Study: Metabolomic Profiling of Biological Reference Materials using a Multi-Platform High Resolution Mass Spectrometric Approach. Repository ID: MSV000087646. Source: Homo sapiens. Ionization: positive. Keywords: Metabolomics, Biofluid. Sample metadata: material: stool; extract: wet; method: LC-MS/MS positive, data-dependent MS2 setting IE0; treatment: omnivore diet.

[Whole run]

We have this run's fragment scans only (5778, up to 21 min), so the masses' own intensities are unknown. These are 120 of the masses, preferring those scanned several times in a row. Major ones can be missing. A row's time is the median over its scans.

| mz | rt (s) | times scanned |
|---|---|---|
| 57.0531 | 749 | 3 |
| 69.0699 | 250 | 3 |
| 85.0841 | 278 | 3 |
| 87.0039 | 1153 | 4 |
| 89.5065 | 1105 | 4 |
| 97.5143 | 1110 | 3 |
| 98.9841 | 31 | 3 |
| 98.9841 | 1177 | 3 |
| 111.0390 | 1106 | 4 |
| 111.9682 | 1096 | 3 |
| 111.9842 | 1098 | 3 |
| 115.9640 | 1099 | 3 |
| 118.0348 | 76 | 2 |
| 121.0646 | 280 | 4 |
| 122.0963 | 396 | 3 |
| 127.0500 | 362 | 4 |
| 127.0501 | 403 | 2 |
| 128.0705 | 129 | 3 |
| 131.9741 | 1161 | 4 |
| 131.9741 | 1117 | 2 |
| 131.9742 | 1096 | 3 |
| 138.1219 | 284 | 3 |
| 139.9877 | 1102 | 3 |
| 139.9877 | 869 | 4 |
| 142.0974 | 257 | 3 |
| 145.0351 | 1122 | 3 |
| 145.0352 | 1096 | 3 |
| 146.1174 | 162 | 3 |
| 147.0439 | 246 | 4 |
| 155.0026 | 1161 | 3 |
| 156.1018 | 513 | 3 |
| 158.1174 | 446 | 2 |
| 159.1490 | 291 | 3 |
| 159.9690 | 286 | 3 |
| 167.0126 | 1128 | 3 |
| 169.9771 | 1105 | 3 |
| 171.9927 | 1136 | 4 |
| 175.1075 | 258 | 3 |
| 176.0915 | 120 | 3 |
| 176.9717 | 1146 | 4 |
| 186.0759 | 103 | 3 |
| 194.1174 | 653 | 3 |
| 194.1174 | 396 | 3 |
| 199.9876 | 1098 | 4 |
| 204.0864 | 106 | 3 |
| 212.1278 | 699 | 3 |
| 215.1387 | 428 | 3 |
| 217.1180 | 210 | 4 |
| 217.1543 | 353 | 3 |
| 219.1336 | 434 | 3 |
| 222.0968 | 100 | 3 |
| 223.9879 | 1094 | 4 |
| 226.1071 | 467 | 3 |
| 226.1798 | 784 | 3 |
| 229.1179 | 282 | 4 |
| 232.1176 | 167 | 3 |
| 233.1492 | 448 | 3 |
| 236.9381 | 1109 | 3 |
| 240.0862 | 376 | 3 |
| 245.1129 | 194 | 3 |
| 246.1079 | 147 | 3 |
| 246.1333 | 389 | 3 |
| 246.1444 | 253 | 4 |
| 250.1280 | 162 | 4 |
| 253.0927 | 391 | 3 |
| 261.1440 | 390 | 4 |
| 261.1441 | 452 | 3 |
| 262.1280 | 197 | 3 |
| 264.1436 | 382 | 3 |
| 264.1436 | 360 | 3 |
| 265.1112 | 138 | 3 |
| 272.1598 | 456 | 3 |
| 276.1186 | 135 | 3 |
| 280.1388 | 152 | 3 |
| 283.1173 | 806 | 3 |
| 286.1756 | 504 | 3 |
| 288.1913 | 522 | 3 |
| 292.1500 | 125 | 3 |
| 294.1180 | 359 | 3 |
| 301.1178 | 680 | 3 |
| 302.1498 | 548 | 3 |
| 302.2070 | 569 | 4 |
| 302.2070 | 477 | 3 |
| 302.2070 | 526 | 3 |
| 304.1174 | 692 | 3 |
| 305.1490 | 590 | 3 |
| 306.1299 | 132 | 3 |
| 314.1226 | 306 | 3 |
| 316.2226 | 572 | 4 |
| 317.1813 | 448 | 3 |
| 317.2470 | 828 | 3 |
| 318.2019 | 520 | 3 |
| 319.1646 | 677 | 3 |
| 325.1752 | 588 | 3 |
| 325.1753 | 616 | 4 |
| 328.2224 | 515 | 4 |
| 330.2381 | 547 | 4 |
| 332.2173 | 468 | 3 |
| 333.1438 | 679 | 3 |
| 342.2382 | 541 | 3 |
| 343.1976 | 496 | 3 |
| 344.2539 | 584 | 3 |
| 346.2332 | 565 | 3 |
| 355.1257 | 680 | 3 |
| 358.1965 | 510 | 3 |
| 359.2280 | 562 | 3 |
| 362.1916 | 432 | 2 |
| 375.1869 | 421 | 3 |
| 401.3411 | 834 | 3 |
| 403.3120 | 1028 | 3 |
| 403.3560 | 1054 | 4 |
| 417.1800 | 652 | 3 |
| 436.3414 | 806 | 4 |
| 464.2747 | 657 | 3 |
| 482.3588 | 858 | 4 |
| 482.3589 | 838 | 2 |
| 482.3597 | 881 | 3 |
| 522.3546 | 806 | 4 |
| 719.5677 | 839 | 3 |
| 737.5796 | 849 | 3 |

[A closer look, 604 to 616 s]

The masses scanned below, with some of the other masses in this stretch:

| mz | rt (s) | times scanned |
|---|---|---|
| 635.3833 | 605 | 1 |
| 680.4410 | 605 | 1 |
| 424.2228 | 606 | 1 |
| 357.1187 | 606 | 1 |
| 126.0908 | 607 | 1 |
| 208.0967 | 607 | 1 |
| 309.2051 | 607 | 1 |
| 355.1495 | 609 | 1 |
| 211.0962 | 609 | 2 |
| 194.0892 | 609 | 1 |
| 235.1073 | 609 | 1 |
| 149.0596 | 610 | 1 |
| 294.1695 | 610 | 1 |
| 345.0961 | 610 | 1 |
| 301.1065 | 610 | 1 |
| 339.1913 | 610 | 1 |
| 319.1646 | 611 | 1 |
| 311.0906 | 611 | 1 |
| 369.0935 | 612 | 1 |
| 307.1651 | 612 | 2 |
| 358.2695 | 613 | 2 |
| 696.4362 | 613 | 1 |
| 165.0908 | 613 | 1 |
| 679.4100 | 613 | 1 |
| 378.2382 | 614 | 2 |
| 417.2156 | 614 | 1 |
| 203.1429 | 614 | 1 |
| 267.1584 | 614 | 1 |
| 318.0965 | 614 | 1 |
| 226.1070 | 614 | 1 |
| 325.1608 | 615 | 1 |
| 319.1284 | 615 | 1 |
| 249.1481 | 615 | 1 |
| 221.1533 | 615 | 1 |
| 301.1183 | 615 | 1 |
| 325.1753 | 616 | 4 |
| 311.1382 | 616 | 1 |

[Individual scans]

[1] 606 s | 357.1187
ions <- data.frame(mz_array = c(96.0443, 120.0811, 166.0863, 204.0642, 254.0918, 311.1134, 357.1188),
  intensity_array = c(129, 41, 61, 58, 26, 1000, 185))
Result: Best ion formula, uncertain: C17H17N4O5+. (p = 0.51).
Peak assignments:
m/z 96.0443 C5H6NO+
m/z 120.0811 C8H10N+
m/z 166.0863 C9H12NO2+
m/z 311.1134 C16H15N4O3+
m/z 357.1188 precursor

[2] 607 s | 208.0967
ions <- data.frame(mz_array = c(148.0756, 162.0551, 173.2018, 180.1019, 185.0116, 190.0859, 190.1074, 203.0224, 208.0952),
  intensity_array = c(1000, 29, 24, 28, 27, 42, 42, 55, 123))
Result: Ion formula C11H14NO3+; adduct and structure open. (p = 0.98).
Chance of each structure for C11H13NO3 [M+H]+:
COC(=O)C1NCCc2cc(O)ccc21 (0.12)
COC(=O)C1NCCc2cccc(O)c21 (0.04)
not listed (0.84)
Peak assignments:
m/z 148.0756 C9H10NO+
m/z 190.0859 C11H12NO2+
m/z 208.0952 precursor

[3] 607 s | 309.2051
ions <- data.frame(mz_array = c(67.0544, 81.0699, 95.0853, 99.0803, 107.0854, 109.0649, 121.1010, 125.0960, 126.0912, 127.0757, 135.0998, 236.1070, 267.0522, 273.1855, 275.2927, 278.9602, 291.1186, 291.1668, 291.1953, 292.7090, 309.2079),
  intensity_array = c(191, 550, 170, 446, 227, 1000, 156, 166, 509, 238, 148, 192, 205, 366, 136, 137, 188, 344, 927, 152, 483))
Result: Ion formula C18H29O4+; adduct and structure open. (p = 0.95).
Peak assignments:
m/z 67.0544 C5H7+
m/z 81.0699 C6H9+
m/z 95.0853 C7H11+
m/z 99.0803 C6H11O+
m/z 107.0854 C8H11+
m/z 109.0649 C7H9O+
m/z 121.1010 C9H13+
m/z 125.0960 C8H13O+
m/z 127.0757 C7H11O2+
m/z 273.1855 C18H25O2+
m/z 291.1953 C18H27O3+
m/z 309.2079 precursor

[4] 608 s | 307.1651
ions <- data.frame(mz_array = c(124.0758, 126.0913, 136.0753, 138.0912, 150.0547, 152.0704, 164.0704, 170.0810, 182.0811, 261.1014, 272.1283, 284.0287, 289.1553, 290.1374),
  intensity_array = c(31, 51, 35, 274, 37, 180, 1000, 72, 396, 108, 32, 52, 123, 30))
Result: Ion formula C16H23N2O4+; adduct and structure open. (p = 0.99).
Peak assignments:
m/z 126.0913 C7H12NO+
m/z 138.0912 C8H12NO+
m/z 152.0704 C8H10NO2+
m/z 164.0704 C9H10NO2+
m/z 170.0810 C8H12NO3+
m/z 182.0811 C9H12NO3+
m/z 289.1553 C16H21N2O3+

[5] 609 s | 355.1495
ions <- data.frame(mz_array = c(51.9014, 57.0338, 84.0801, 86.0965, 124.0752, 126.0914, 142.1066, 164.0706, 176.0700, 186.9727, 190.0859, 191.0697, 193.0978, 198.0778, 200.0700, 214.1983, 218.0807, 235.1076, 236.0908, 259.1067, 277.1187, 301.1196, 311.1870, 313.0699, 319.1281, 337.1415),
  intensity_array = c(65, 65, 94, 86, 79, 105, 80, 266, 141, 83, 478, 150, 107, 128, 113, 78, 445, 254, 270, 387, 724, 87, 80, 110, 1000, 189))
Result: C16H23N2O7+; most likely C16H22N2O7 as [M+H]+. No structure assigned. (p = 0.81).
Peak assignments:
m/z 57.0338 C3H5O+
m/z 84.0801 C5H10N+
m/z 86.0965 C5H12N+
m/z 124.0752 C7H10NO+
m/z 126.0914 C7H12NO+
m/z 164.0706 C9H10NO2+
m/z 176.0700 C10H10NO2+
m/z 190.0859 C11H12NO2+
m/z 191.0697 C11H11O3+
m/z 193.0978 C10H13N2O2+
m/z 218.0807 C12H12NO3+
m/z 235.1076 C12H15N2O3+
m/z 236.0908 C12H14NO4+
m/z 259.1067 C14H15N2O3+
m/z 277.1187 C14H17N2O4+
m/z 319.1281 C16H19N2O5+

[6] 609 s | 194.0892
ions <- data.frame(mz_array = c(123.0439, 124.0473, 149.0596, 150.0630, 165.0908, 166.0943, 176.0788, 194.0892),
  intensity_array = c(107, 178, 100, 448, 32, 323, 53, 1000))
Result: Ion formula C11H13O3+; adduct and structure open. The selected precursor is its M+1 isotope peak.

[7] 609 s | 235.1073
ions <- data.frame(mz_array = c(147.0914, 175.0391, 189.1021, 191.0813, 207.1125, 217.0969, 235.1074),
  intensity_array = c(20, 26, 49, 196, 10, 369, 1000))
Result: Ion formula C12H15N2O3+; adduct and structure open. (p = 1.00).
Peak assignments:
m/z 147.0914 C9H11N2+
m/z 175.0391 C10H7O3+
m/z 189.1021 C11H13N2O+
m/z 191.0813 C10H11N2O2+
m/z 217.0969 C12H13N2O2+
m/z 235.1074 precursor

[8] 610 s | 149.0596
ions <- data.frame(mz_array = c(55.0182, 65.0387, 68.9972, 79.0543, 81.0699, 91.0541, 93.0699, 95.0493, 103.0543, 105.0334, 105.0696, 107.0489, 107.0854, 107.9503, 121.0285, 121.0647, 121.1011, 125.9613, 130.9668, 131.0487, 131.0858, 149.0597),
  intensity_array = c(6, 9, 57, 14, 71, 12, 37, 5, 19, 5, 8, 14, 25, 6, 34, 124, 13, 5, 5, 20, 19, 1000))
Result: Ion formula C9H9O2+; adduct and structure open. May be an in-source fragment. (p = 1.00).
Peak assignments:
m/z 55.0182 C3H3O+
m/z 65.0387 C5H5+
m/z 68.9972 C3HO2+
m/z 79.0543 C6H7+
m/z 91.0541 C7H7+
m/z 93.0699 C7H9+
m/z 95.0493 C6H7O+
m/z 103.0543 C8H7+
m/z 105.0334 C7H5O+
m/z 105.0696 C8H9+
m/z 107.0489 C7H7O+
m/z 121.0285 C7H5O2+
m/z 121.0647 C8H9O+
m/z 131.0487 C9H7O+
m/z 149.0597 precursor

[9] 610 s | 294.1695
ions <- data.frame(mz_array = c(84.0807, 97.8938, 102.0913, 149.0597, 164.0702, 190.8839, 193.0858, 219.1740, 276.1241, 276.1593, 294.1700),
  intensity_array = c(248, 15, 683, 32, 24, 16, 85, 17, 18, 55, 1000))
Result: Ion formula C16H24NO4+; adduct and structure open. (p = 1.00).
Peak assignments:
m/z 84.0807 C5H10N+
m/z 102.0913 C5H12NO+
m/z 149.0597 C9H9O2+
m/z 193.0858 C11H13O3+
m/z 276.1593 C16H22NO3+
m/z 294.1700 precursor

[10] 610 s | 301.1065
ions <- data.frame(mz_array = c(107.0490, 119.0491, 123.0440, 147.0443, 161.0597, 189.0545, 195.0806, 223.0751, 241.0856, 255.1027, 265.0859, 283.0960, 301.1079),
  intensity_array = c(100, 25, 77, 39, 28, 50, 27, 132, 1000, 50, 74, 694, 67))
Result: Ion formula C17H17O5+; adduct and structure open. (p = 0.99).
Chance of each structure for C17H16O5 [M+H]+:
O=C(O)C=Cc1ccc(O)c(O)c1CCc1ccc(O)cc1 (0.06)
O=C1CC(c2ccc(O)c(O)c2)C(Cc2ccc(O)cc2)O1 (in silico) (0.04)
not listed (0.90)
Peak assignments:
m/z 107.0490 C7H7O+
m/z 123.0440 C7H7O2+
m/z 189.0545 C11H9O3+
m/z 223.0751 C15H11O2+
m/z 241.0856 C15H13O3+
m/z 265.0859 C17H13O3+
m/z 283.0960 C17H15O4+
m/z 301.1079 precursor

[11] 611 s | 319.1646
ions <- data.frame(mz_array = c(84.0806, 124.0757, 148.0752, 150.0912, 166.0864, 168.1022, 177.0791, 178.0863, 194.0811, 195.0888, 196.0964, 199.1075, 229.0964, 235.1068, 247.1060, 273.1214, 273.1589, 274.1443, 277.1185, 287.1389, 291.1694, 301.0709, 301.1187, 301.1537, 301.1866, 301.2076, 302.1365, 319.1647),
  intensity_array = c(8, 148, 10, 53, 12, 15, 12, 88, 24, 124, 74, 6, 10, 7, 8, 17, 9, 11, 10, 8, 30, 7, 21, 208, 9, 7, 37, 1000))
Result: Ion formula C17H23N2O4+; adduct and structure open. (p = 0.98).
Peak assignments:
m/z 124.0757 C7H10NO+
m/z 148.0752 C9H10NO+
m/z 150.0912 C9H12NO+
m/z 166.0864 C9H12NO2+
m/z 168.1022 C9H14NO2+
m/z 178.0863 C10H12NO2+
m/z 194.0811 C10H12NO3+
m/z 195.0888 C10H13NO3+•
m/z 196.0964 C10H14NO3+
m/z 229.0964 C13H13N2O2+
m/z 273.1589 C16H21N2O2+
m/z 274.1443 C16H20NO3+
m/z 277.1185 C14H17N2O4+
m/z 291.1694 C16H23N2O3+
m/z 301.1537 C17H21N2O3+
m/z 319.1647 precursor

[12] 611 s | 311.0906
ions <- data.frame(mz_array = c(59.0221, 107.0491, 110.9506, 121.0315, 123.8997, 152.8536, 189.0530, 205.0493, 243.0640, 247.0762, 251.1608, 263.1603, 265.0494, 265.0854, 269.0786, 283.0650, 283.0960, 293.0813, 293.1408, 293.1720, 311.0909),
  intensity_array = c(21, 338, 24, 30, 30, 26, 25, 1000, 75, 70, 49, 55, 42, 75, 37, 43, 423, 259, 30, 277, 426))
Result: Ion formula C18H15O5+; adduct and structure open. (p = 0.99).
Peak assignments:
m/z 107.0491 C7H7O+
m/z 205.0493 C11H9O4+
m/z 243.0640 C14H11O4+
m/z 265.0494 C16H9O4+
m/z 265.0854 C17H13O3+
m/z 283.0960 C17H15O4+
m/z 293.0813 C18H13O4+
m/z 311.0909 precursor

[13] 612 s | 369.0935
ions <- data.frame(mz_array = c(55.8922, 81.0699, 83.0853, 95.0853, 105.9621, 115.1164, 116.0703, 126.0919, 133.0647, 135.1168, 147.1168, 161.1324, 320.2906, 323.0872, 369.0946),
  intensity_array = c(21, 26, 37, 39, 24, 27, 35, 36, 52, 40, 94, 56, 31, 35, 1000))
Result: Best ion formula, uncertain: C18H18NaO7+. Another ion of the same compound would help confirm this. (p = 0.89).
Peak assignments:
m/z 81.0699 C6H9+
m/z 83.0853 C6H11+
m/z 95.0853 C7H11+
m/z 133.0647 C9H9O+
m/z 135.1168 C10H15+
m/z 147.1168 C11H15+
m/z 369.0946 precursor

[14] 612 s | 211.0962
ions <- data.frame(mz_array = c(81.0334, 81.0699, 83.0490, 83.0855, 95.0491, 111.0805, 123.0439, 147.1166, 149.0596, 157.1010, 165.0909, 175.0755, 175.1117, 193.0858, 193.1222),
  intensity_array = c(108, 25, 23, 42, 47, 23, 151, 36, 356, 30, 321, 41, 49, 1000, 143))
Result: C11H15O4+; most likely C11H14O4 as [M+H]+. No structure assigned. (p = 0.96).
Chance of each structure for C11H14O4 [M+H]+:
O=C(O)CCCCc1cc(O)cc(O)c1 (0.42)
5-34DiHydroxyPhenylValeric acid, O=C(O)CCCCc1ccc(O)c(O)c1 (0.08)
not listed (0.50)
Peak assignments:
m/z 81.0334 C5H5O+
m/z 83.0855 C6H11+
m/z 95.0491 C6H7O+
m/z 123.0439 C7H7O2+
m/z 149.0596 C9H9O2+
m/z 165.0909 C10H13O2+
m/z 175.0755 C11H11O2+
m/z 193.0858 C11H13O3+

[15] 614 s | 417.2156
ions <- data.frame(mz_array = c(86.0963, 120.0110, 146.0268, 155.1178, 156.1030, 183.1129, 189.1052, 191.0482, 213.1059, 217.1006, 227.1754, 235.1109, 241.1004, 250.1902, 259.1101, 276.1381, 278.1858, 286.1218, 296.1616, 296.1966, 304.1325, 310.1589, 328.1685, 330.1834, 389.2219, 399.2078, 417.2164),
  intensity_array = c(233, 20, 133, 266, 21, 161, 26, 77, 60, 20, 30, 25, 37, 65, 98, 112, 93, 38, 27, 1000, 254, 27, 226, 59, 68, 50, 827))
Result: Ion formula C18H33N4O5S+; adduct and structure open. (p = 0.99).
Peak assignments:
m/z 86.0963 C5H12N+
m/z 146.0268 C5H8NO2S+
m/z 155.1178 C8H15N2O+
m/z 183.1129 C9H15N2O2+
m/z 213.1059 C10H17N2OS+
m/z 259.1101 C11H19N2O3S+
m/z 276.1381 C11H22N3O3S+
m/z 278.1858 C15H24N3O2+
m/z 296.1966 C15H26N3O3+
m/z 304.1325 C12H22N3O4S+
m/z 328.1685 C15H26N3O3S+
m/z 330.1834 C15H28N3O3S+
m/z 389.2219 C17H33N4O4S+
m/z 417.2164 precursor

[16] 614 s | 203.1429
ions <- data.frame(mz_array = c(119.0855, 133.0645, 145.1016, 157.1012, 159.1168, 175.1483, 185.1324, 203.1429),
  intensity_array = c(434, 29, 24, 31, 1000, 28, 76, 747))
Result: Ion formula C14H19O+; adduct and structure open. (p = 0.99).
Peak assignments:
m/z 119.0855 C9H11+
m/z 159.1168 C12H15+
m/z 185.1324 C14H17+
m/z 203.1429 precursor

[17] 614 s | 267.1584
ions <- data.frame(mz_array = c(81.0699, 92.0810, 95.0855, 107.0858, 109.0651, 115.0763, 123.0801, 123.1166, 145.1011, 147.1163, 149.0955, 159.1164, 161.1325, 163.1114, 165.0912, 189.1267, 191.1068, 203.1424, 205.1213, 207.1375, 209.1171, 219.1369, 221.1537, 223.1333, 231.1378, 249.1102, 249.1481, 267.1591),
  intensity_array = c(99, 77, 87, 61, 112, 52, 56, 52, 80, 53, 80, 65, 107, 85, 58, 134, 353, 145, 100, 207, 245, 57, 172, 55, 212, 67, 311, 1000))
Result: Ion formula C15H23O4+; adduct and structure open. (p = 0.99).
Peak assignments:
m/z 81.0699 C6H9+
m/z 95.0855 C7H11+
m/z 107.0858 C8H11+
m/z 109.0651 C7H9O+
m/z 123.0801 C8H11O+
m/z 123.1166 C9H15+
m/z 145.1011 C11H13+
m/z 147.1163 C11H15+
m/z 149.0955 C10H13O+
m/z 159.1164 C12H15+
m/z 161.1325 C12H17+
m/z 163.1114 C11H15O+
m/z 165.0912 C10H13O2+
m/z 189.1267 C13H17O+
m/z 191.1068 C12H15O2+
m/z 203.1424 C14H19O+
m/z 205.1213 C13H17O2+
m/z 207.1375 C13H19O2+
m/z 209.1171 C12H17O3+
m/z 219.1369 C14H19O2+
m/z 221.1537 C14H21O2+
m/z 223.1333 C13H19O3+
m/z 231.1378 C15H19O2+
m/z 249.1481 C15H21O3+
m/z 267.1591 precursor

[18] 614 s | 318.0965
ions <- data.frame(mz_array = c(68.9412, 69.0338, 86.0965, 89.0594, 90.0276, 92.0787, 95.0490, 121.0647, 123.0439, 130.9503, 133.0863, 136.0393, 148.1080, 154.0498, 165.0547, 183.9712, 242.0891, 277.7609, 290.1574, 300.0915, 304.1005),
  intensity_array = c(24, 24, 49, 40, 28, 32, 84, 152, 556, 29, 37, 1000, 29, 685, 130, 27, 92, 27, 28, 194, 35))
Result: C16H16NO6+; most likely C16H15NO6 as [M+H]+. No structure assigned. (p = 0.96). Likely class: Benzene and substituted derivatives.
Peak assignments:
m/z 89.0594 C4H9O2+
m/z 95.0490 C6H7O+
m/z 121.0647 C8H9O+
m/z 123.0439 C7H7O2+
m/z 136.0393 C7H6NO2+
m/z 154.0498 C7H8NO3+
m/z 165.0547 C9H9O3+

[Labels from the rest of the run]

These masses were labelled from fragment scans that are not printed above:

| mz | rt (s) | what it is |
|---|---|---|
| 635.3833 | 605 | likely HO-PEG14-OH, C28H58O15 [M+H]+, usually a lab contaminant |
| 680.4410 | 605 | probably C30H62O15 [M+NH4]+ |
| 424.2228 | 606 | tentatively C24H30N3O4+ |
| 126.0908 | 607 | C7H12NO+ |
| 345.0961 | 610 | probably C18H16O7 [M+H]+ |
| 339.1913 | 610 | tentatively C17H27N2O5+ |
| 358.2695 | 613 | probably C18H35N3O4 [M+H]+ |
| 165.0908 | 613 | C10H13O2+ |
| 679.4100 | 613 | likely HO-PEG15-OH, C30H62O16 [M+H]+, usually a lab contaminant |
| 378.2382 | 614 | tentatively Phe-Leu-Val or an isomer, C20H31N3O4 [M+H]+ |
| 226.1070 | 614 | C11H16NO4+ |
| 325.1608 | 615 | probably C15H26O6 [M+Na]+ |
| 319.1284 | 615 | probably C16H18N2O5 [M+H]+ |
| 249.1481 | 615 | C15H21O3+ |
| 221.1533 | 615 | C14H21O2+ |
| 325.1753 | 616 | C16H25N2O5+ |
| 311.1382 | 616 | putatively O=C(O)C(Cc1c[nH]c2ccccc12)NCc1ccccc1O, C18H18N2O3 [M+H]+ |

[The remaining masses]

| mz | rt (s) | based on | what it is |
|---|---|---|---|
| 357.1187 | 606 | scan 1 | tentatively C17H17N4O5+ |
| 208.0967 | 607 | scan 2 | C11H14NO3+ |
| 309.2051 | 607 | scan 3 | C18H29O4+ |
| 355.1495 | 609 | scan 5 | probably C16H22N2O7 [M+H]+ |
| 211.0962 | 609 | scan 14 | probably C11H14O4 [M+H]+ |
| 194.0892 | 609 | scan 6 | perhaps an isotope peak of C11H13O3+ |
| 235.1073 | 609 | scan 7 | C12H15N2O3+ |
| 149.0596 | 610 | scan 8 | C9H9O2+ |
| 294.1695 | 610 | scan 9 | C16H24NO4+ |
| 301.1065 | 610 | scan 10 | C17H17O5+ |
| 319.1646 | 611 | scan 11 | C17H23N2O4+ |
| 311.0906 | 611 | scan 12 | C18H15O5+ |
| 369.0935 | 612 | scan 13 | tentatively C18H18NaO7+ |
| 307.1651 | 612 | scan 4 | C16H23N2O4+ |
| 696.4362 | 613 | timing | probably [M+NH4]+ of the molecule that gives 679.4100 (likely HO-PEG15-OH), usually a lab contaminant |
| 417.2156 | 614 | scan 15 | C18H33N4O5S+ |
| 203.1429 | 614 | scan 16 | C14H19O+ |
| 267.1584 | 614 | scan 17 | C15H23O4+ |
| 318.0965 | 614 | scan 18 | probably C16H15NO6 [M+H]+ |
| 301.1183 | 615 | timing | probably [M+H-H2O]+ of the molecule that gives 319.1284 (C16H18N2O5) |

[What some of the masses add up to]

- At 613 s, 2 masses probably come from one molecule, likely HO-PEG15-OH (C30H62O16), usually a lab contaminant: 679.4100 [M+H]+ and 696.4362 [M+NH4]+.
- At 615 s, 2 masses probably come from one molecule, C16H18N2O5: 319.1284 [M+H]+ and 301.1183 [M+H-H2O]+.